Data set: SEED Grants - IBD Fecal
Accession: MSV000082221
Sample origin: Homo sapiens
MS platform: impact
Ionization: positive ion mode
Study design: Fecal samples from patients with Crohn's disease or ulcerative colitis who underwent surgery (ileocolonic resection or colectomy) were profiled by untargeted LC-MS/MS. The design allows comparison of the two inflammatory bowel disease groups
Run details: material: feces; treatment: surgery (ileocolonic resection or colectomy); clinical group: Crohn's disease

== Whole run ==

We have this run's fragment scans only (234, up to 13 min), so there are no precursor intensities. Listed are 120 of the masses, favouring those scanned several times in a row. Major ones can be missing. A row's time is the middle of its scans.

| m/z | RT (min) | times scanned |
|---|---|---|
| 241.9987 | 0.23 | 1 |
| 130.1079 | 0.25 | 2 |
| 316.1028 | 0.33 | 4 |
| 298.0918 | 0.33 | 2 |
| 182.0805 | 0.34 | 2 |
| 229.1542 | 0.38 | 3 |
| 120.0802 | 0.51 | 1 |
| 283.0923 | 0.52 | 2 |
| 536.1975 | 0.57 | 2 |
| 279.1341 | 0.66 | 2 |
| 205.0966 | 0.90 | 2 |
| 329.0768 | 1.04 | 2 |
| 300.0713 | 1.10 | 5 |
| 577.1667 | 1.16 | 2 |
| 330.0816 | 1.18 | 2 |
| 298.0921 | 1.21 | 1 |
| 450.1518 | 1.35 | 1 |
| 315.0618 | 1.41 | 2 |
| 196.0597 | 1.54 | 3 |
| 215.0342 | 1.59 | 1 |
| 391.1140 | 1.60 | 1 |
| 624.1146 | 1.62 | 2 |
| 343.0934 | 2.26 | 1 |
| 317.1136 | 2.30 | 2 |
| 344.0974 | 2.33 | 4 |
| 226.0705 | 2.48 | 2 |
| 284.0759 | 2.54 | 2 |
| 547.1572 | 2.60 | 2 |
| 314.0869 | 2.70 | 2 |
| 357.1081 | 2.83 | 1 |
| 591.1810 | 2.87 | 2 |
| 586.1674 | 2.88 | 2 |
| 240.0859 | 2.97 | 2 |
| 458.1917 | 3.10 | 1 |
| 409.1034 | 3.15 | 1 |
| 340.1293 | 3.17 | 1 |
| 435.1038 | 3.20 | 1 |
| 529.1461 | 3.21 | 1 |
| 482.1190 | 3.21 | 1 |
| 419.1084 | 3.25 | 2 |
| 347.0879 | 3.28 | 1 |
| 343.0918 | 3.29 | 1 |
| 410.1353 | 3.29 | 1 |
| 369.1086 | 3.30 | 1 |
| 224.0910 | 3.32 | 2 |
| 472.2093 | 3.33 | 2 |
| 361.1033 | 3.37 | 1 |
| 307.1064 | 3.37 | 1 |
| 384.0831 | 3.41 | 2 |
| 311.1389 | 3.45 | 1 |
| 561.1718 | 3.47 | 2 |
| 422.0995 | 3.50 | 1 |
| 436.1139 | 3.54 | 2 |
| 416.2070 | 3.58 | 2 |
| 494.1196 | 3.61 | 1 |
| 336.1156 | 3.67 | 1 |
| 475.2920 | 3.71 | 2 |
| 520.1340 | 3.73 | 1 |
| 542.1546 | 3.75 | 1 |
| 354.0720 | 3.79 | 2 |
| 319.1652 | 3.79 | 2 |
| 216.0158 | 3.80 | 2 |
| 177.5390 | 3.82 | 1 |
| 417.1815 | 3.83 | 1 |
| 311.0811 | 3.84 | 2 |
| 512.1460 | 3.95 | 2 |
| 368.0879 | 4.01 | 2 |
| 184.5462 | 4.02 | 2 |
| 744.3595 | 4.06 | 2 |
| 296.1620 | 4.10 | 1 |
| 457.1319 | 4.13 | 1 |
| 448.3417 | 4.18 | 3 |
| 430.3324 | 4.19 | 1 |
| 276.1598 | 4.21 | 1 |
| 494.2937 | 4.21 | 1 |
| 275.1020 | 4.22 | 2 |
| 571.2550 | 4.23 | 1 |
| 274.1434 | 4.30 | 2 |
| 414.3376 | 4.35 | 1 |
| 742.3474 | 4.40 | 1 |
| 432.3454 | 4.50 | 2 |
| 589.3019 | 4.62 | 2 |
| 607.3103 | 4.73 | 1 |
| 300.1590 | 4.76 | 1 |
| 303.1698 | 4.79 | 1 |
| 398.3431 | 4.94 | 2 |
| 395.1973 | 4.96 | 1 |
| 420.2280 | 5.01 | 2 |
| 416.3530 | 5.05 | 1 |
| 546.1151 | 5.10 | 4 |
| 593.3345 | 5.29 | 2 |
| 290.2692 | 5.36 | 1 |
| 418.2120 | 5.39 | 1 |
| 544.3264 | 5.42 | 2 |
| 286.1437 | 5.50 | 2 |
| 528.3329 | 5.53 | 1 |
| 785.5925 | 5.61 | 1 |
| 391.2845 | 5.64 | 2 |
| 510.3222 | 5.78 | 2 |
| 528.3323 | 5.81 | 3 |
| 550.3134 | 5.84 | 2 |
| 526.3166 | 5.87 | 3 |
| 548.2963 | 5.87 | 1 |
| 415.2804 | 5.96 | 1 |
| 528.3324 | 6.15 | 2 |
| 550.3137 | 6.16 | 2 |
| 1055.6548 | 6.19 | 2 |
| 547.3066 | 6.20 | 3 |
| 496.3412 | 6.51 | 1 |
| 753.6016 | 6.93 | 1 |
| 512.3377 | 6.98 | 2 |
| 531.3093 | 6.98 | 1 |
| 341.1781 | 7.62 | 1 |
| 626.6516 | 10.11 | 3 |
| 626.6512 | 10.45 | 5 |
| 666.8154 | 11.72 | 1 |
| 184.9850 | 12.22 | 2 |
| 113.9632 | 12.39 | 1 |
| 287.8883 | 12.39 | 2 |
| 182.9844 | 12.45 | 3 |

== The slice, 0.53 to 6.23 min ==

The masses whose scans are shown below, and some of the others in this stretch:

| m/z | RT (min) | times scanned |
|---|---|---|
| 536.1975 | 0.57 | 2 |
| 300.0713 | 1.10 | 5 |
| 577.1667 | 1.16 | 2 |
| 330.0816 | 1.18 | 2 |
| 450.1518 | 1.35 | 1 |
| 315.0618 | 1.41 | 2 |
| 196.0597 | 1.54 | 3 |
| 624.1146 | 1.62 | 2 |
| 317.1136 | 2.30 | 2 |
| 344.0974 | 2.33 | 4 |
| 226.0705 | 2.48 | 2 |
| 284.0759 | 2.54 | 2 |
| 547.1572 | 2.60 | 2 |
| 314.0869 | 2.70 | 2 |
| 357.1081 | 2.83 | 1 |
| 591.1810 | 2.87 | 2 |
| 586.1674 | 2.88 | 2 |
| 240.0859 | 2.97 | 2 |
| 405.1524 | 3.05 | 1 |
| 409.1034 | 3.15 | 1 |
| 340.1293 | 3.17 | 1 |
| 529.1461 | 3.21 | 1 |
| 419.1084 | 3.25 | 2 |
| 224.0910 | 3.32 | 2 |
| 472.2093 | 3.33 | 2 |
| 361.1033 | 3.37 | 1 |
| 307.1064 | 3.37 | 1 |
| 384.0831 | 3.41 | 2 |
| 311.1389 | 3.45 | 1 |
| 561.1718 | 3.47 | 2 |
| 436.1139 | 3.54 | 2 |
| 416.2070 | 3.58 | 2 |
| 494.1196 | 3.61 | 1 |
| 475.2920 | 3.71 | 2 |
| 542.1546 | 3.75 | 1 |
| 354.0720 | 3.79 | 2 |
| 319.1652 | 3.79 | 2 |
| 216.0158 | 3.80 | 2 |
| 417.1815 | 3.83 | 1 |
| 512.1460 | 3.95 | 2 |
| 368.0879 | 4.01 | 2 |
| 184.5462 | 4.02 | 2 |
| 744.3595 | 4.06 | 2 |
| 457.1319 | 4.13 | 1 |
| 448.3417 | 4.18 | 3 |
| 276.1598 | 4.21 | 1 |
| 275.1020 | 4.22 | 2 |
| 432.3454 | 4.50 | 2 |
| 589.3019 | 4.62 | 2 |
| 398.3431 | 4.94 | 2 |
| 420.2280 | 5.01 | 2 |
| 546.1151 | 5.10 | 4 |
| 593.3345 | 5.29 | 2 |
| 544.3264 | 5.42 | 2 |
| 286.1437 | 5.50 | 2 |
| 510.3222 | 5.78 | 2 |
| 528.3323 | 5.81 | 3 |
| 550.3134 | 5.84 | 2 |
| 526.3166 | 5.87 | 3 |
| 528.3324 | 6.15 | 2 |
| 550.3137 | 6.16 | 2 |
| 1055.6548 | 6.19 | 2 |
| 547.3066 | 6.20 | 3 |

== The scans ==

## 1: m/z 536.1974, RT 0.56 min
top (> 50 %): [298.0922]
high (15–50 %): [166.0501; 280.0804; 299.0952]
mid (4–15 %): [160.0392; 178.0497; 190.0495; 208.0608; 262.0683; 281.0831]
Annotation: Formula only (level 4): C22H24F3N9O4, [M+H]+.
Fragment ions:
166.0501 C5H9FNO4+

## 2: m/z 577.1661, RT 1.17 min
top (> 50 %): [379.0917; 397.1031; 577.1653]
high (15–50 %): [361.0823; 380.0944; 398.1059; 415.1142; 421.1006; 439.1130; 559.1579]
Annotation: Candidate ion formulas, none certain: C18H35N4O13P2+, score 0.33; C30H24F3N4O5+, score 0.14.

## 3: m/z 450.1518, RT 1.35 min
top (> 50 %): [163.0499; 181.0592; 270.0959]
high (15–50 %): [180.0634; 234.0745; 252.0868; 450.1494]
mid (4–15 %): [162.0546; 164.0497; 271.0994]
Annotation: Candidate ion formulas, none certain: C21H28N3O4S2+, score 0.36.

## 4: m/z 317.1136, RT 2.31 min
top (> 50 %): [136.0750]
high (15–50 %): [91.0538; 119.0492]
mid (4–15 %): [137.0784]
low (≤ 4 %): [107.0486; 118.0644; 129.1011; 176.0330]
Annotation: Ion C16H17N2O5+, likely [M+H]+ of C16H16N2O5; structure open. Confidence 0.94.
Fragment ions:
136.0750 C8H10NO+
119.0492 C8H7O+
91.0538 C7H7+
Possible structures for C16H16N2O5 [M+H]+ (probability):
NC(Cc1ccc(O)cc1)C(=O)Nc1ccc(O)c(C(=O)O)c1 (in silico): 0.20
other: 0.80

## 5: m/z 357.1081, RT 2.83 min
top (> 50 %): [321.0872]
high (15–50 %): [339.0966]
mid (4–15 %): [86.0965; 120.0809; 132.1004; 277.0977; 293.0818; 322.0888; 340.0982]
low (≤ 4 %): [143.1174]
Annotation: Mass differences fit H2O to 339.0966. By mass alone: 120.0809 C8H10N+, 86.0965 C5H12N+.

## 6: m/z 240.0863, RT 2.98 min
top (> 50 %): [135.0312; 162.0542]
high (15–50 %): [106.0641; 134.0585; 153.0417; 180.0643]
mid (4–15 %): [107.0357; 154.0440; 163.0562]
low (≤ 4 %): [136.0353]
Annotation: Ion C11H14NO5+, likely [M+H]+ of C11H13NO5; structure open. Confidence 1.00. Likely class: Carboxylic acids and derivatives.
Fragment ions:
180.0643 C9H10NO3+ (loss of C2H4O2)
162.0542 C9H8NO2+ (loss of C2H6O3)
153.0417 C7H7NO3+•
135.0312 C7H5NO2+•
134.0585 C8H8NO+
106.0641 C7H8N+

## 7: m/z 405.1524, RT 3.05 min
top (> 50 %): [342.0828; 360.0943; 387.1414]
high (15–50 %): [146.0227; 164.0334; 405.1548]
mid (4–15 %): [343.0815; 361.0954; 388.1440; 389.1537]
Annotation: Mass differences fit H2O to 387.1414, C2H7N to 360.0943. Candidate ion formulas, none certain: C20H22N4NaO4+, score 0.08.

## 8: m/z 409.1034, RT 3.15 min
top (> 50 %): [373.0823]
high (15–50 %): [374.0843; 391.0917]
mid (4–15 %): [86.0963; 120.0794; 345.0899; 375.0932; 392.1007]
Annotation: Mass differences fit H2O to 391.0917. By mass alone: 120.0794 C8H10N+, 86.0963 C5H12N+.

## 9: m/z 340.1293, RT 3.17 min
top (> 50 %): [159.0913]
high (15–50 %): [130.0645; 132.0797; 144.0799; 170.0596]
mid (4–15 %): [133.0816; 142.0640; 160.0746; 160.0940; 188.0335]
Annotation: Ion C18H18N3O4+, likely [M+H]+ of C18H17N3O4; structure open. Confidence 1.00. Likely class: Carboxylic acids and derivatives.
Fragment ions:
188.0335 C10H6NO3+
170.0596 C11H8NO+
160.0746 C10H10NO+
159.0913 C10H11N2+
144.0799 C10H10N+
142.0640 C10H8N+
132.0797 C9H10N+
130.0645 C9H8N+
Possible structures for C18H17N3O4 [M+H]+ (probability):
NC(Cc1c[nH]c2ccccc12)C(=O)Nc1ccc(O)c(C(=O)O)c1 (in silico): 0.22
other: 0.78

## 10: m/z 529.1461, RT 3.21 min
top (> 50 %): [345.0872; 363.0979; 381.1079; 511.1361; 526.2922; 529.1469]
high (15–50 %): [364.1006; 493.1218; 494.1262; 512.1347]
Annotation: Mass differences fit 2 H2O to 493.1218.

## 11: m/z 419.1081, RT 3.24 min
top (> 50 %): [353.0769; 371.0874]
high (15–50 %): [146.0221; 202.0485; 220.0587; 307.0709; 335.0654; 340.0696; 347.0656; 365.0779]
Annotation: Likely metal adduct ion. Confidence 0.60.

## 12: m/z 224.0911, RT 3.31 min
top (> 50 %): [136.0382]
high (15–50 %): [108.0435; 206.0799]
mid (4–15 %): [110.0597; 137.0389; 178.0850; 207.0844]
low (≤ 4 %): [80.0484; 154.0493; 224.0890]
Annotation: Level 3: related to the [M+H]+ ion of N-Acetyl Mesalazine, CC(=O)Nc1ccc(O)c(C(=O)O)c1, with +C2H4 (+28.0313 Da). Formula C11H13NO4, [M+H]+. The formula is firmer than the structure.
Fragment ions:
224.0890 C11H14NO4+ precursor
206.0799 C11H12NO3+ (loss of H2O)
178.0850 C10H12NO2+ (loss of CH2O2)
154.0493 C7H8NO3+ (loss of C4H6O)
136.0382 C7H6NO2+ (loss of C4H8O2)
108.0435 C6H6NO+

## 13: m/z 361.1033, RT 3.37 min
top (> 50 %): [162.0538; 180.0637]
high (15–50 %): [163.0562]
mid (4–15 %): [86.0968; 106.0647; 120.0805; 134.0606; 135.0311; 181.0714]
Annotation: Ion C17H17N2O7+, likely [M+H]+ of C17H16N2O7; structure open. Confidence 0.91.
Fragment ions:
180.0637 C9H10NO3+
162.0538 C9H8NO2+
120.0805 C8H10N+
106.0647 C7H8N+

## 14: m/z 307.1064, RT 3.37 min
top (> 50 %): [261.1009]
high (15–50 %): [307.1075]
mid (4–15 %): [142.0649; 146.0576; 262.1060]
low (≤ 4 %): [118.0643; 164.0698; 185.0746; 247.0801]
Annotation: Ion C18H15N2O3+, likely [M+H]+ of C18H14N2O3; structure open. Confidence 0.92.
Fragment ions:
307.1075 C18H15N2O3+ precursor
261.1009 C17H13N2O+ (loss of CH2O2)
142.0649 C10H8N+

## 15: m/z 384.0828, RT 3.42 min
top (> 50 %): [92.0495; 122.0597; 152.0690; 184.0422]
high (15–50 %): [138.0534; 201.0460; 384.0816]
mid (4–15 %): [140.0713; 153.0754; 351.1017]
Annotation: Ion C16H16F2N3O4S+, likely [M+H]+ of C16H15F2N3O4S; structure open. Confidence 0.92.
Fragment ions:
384.0816 C16H16F2N3O4S+ precursor
152.0690 C8H10NO2+
140.0713 C4H11FNO3+
138.0534 C7H8NO2+
Possible structures for C16H15F2N3O4S [M+H]+ (probability):
COc1ccnc(CSn2cnc3c2CCC2=C3OC(F)(F)O2)c1OC: 0.16
COc1ccnc(CSc2nc3cc(OC(F)F)c(O)cc3[nH]2)c1OC (in silico): 0.09
Pantoprazole, COc1ccnc(CS(=O)c2nc3cc(OC(F)F)ccc3[nH]2)c1OC: 0.04
other: 0.71

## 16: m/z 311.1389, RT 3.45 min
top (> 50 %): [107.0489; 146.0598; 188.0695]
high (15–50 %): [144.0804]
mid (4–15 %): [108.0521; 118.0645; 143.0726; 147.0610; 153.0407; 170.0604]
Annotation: Ion C18H19N2O3+, likely [M+H]+ of C18H18N2O3; structure open. Confidence 0.99.
Fragment ions:
188.0695 C11H10NO2+
146.0598 C9H8NO+
144.0804 C10H10N+
143.0726 C10H9N+•
118.0645 C8H8N+
107.0489 C7H7O+

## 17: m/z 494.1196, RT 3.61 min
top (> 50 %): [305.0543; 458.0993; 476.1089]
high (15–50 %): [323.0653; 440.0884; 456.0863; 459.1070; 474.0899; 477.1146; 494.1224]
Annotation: Candidate ion formulas, none certain: C27H21NNaO7+, score 0.36.

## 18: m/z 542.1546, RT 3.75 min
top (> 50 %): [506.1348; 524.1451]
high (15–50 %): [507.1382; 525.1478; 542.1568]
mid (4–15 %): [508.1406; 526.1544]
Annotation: Candidate ion formulas, none certain: C29H24N3O8+, score 0.14.

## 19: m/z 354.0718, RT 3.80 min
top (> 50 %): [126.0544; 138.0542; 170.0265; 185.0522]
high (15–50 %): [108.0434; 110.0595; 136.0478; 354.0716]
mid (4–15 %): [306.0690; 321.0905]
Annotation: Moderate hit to 4'-O-Demethyl pantoprazole sulfide, COc1c(CSc2nc3ccc(OC(F)F)cc3[nH]2)[nH]ccc1=O; C15H13F2N3O3S as [M+H]+. The formula is firmer than the structure.
Fragment ions:
354.0716 C15H14F2N3O3S+ precursor
321.0905 C15H13F2N3O3+•
185.0522 C8H7F2N2O+
138.0542 C7H8NO2+
126.0544 C6H8NO2+
110.0595 C6H8NO+
108.0434 C6H6NO+

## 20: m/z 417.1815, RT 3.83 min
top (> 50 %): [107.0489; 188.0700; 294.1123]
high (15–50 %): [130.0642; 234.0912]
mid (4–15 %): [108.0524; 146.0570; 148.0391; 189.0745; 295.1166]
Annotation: Ion C25H25N2O4+, likely [M+H]+ of C25H24N2O4; structure open. Confidence 0.99.
Fragment ions:
294.1123 C18H16NO3+
234.0912 C16H12NO+
188.0700 C11H10NO2+
148.0391 C8H6NO2+
130.0642 C9H8N+
107.0489 C7H7O+

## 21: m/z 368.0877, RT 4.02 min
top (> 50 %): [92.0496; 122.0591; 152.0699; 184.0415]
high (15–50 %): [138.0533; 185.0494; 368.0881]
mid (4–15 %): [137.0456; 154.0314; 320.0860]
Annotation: Level 2: Pantoprazole sulfide | C16H15F2N3O3S | [M+H]+ | COc1ccnc(CSc2nc3cc(OC(F)F)ccc3[nH]2)c1OC.
Fragment ions:
368.0881 C16H16F2N3O3S+ precursor
185.0494 C11H6FN2+
184.0415 C8H10NO2S+
154.0314 C7H8NOS+
152.0699 C8H10NO2+
138.0533 C7H8NO2+
122.0591 C7H8NO+

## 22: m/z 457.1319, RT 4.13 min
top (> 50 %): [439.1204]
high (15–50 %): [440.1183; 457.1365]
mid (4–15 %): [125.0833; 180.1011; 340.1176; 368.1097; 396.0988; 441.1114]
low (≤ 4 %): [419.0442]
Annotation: C20H16F3N8O2+ fits the precursor's mass; [M+H]+ of C20H15F3N8O2. Structure not assigned.
Fragment ions:
457.1365 C20H16F3N8O2+ precursor
439.1204 C20H14F3N8O+ (loss of H2O)
396.0988 C18H12F2N7O2+ (loss of C2H4FN)
368.1097 C19H13F3N5+ (loss of CH3N3O2)
340.1176 C17H15FN5O2+
180.1011 C10H14NO2+

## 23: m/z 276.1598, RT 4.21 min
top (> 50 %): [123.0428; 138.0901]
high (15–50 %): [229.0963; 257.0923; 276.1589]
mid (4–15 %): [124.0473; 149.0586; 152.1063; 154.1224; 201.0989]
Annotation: Ion C16H22NO3+, likely [M+H]+ of C16H21NO3; structure open. Confidence 0.96.
Fragment ions:
276.1589 C16H22NO3+ precursor
154.1224 C9H16NO+
152.1063 C9H14NO+
149.0586 C9H9O2+
138.0901 C8H12NO+
123.0428 C7H7O2+
Possible structures for C16H21NO3 [M+H]+ (probability):
O=C(C=CCCc1ccc(O)c(O)c1)N1CCCCC1 (in silico): 0.19
other: 0.81

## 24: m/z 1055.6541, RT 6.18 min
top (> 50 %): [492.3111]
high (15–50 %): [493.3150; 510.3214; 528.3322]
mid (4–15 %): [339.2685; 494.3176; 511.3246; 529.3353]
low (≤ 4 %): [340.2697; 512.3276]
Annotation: Composition C62H91N2O12+; not identified further. Confidence 0.92.
Fragment ions:
492.3111 C34H40N2O+•

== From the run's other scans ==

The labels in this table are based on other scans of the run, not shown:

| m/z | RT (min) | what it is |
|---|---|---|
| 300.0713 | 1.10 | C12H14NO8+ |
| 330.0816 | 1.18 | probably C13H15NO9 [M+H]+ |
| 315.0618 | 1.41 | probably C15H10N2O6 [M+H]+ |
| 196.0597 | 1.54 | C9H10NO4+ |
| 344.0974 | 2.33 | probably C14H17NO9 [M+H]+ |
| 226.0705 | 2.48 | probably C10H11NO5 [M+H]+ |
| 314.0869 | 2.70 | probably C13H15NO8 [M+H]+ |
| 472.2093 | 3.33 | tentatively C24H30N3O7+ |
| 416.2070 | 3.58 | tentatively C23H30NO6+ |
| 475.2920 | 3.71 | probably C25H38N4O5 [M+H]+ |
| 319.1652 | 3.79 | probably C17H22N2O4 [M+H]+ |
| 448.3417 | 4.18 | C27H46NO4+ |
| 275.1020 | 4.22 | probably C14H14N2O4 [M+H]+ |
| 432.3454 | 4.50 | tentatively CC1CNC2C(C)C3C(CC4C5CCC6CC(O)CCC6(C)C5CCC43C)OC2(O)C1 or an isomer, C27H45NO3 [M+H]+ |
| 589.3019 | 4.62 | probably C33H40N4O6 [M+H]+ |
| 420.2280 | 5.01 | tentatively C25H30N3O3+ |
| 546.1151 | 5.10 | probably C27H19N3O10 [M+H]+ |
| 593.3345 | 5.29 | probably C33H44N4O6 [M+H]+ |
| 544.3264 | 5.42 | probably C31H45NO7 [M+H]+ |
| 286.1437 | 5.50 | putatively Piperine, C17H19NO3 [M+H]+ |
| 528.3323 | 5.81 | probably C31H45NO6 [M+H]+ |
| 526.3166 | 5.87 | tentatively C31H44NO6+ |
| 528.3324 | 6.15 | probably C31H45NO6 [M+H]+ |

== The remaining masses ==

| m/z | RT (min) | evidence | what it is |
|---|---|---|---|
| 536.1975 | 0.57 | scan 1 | probably C22H24F3N9O4 [M+H]+ |
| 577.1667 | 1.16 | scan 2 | unassigned |
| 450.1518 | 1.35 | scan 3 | unassigned |
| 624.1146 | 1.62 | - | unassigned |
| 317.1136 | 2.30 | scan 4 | probably C16H16N2O5 [M+H]+ |
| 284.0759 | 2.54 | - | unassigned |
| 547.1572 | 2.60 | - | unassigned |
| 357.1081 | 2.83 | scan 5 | unassigned |
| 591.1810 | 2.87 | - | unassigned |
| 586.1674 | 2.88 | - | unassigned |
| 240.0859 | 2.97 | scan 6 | probably C11H13NO5 [M+H]+ |
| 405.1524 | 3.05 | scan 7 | unassigned |
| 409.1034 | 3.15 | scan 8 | unassigned |
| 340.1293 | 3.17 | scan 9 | probably C18H17N3O4 [M+H]+ |
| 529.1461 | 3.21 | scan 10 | unassigned |
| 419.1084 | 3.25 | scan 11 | probably a metal adduct ion |
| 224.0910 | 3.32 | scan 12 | probably C11H13NO4 [M+H]+ |
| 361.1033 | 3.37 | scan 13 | probably C17H16N2O7 [M+H]+ |
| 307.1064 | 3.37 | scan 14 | probably C18H14N2O3 [M+H]+ |
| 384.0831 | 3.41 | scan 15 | probably C16H15F2N3O4S [M+H]+ |
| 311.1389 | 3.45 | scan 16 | probably C18H18N2O3 [M+H]+ |
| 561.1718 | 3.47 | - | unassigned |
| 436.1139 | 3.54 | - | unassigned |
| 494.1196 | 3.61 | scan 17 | unassigned |
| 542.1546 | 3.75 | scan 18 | unassigned |
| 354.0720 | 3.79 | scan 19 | tentatively 4'-O-Demethyl pantoprazole sulfide or an isomer, C15H13F2N3O3S [M+H]+ |
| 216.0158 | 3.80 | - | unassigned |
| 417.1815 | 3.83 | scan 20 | probably C25H24N2O4 [M+H]+ |
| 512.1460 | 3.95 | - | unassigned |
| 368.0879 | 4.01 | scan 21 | putatively Pantoprazole sulfide, C16H15F2N3O3S [M+H]+ |
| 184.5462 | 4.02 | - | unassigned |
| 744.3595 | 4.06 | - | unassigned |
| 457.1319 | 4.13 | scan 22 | probably C20H15F3N8O2 [M+H]+ |
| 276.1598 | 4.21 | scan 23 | probably C16H21NO3 [M+H]+ |
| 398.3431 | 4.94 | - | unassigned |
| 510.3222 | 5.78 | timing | probably [M+H-H2O]+ of the molecule that gives 528.3323 (C31H45NO6) |
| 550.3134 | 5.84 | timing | probably [M+Na]+ of the molecule that gives 528.3323 (C31H45NO6) |
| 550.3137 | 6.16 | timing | probably [M+Na]+ of the molecule that gives 528.3324 (C31H45NO6) |
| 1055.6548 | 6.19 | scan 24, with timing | probably [2M+H]+ of the molecule that gives 528.3324 (C31H45NO6) |
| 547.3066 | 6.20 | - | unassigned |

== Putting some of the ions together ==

- At 5.81 min, 3 masses probably come from one molecule, C31H45NO6: 528.3323 [M+H]+, 550.3134 [M+Na]+ and 510.3222 [M+H-H2O]+.
- At 6.15 min, 3 masses probably come from one molecule, C31H45NO6: 528.3324 [M+H]+, 550.3137 [M+Na]+ and 1055.6548 [2M+H]+.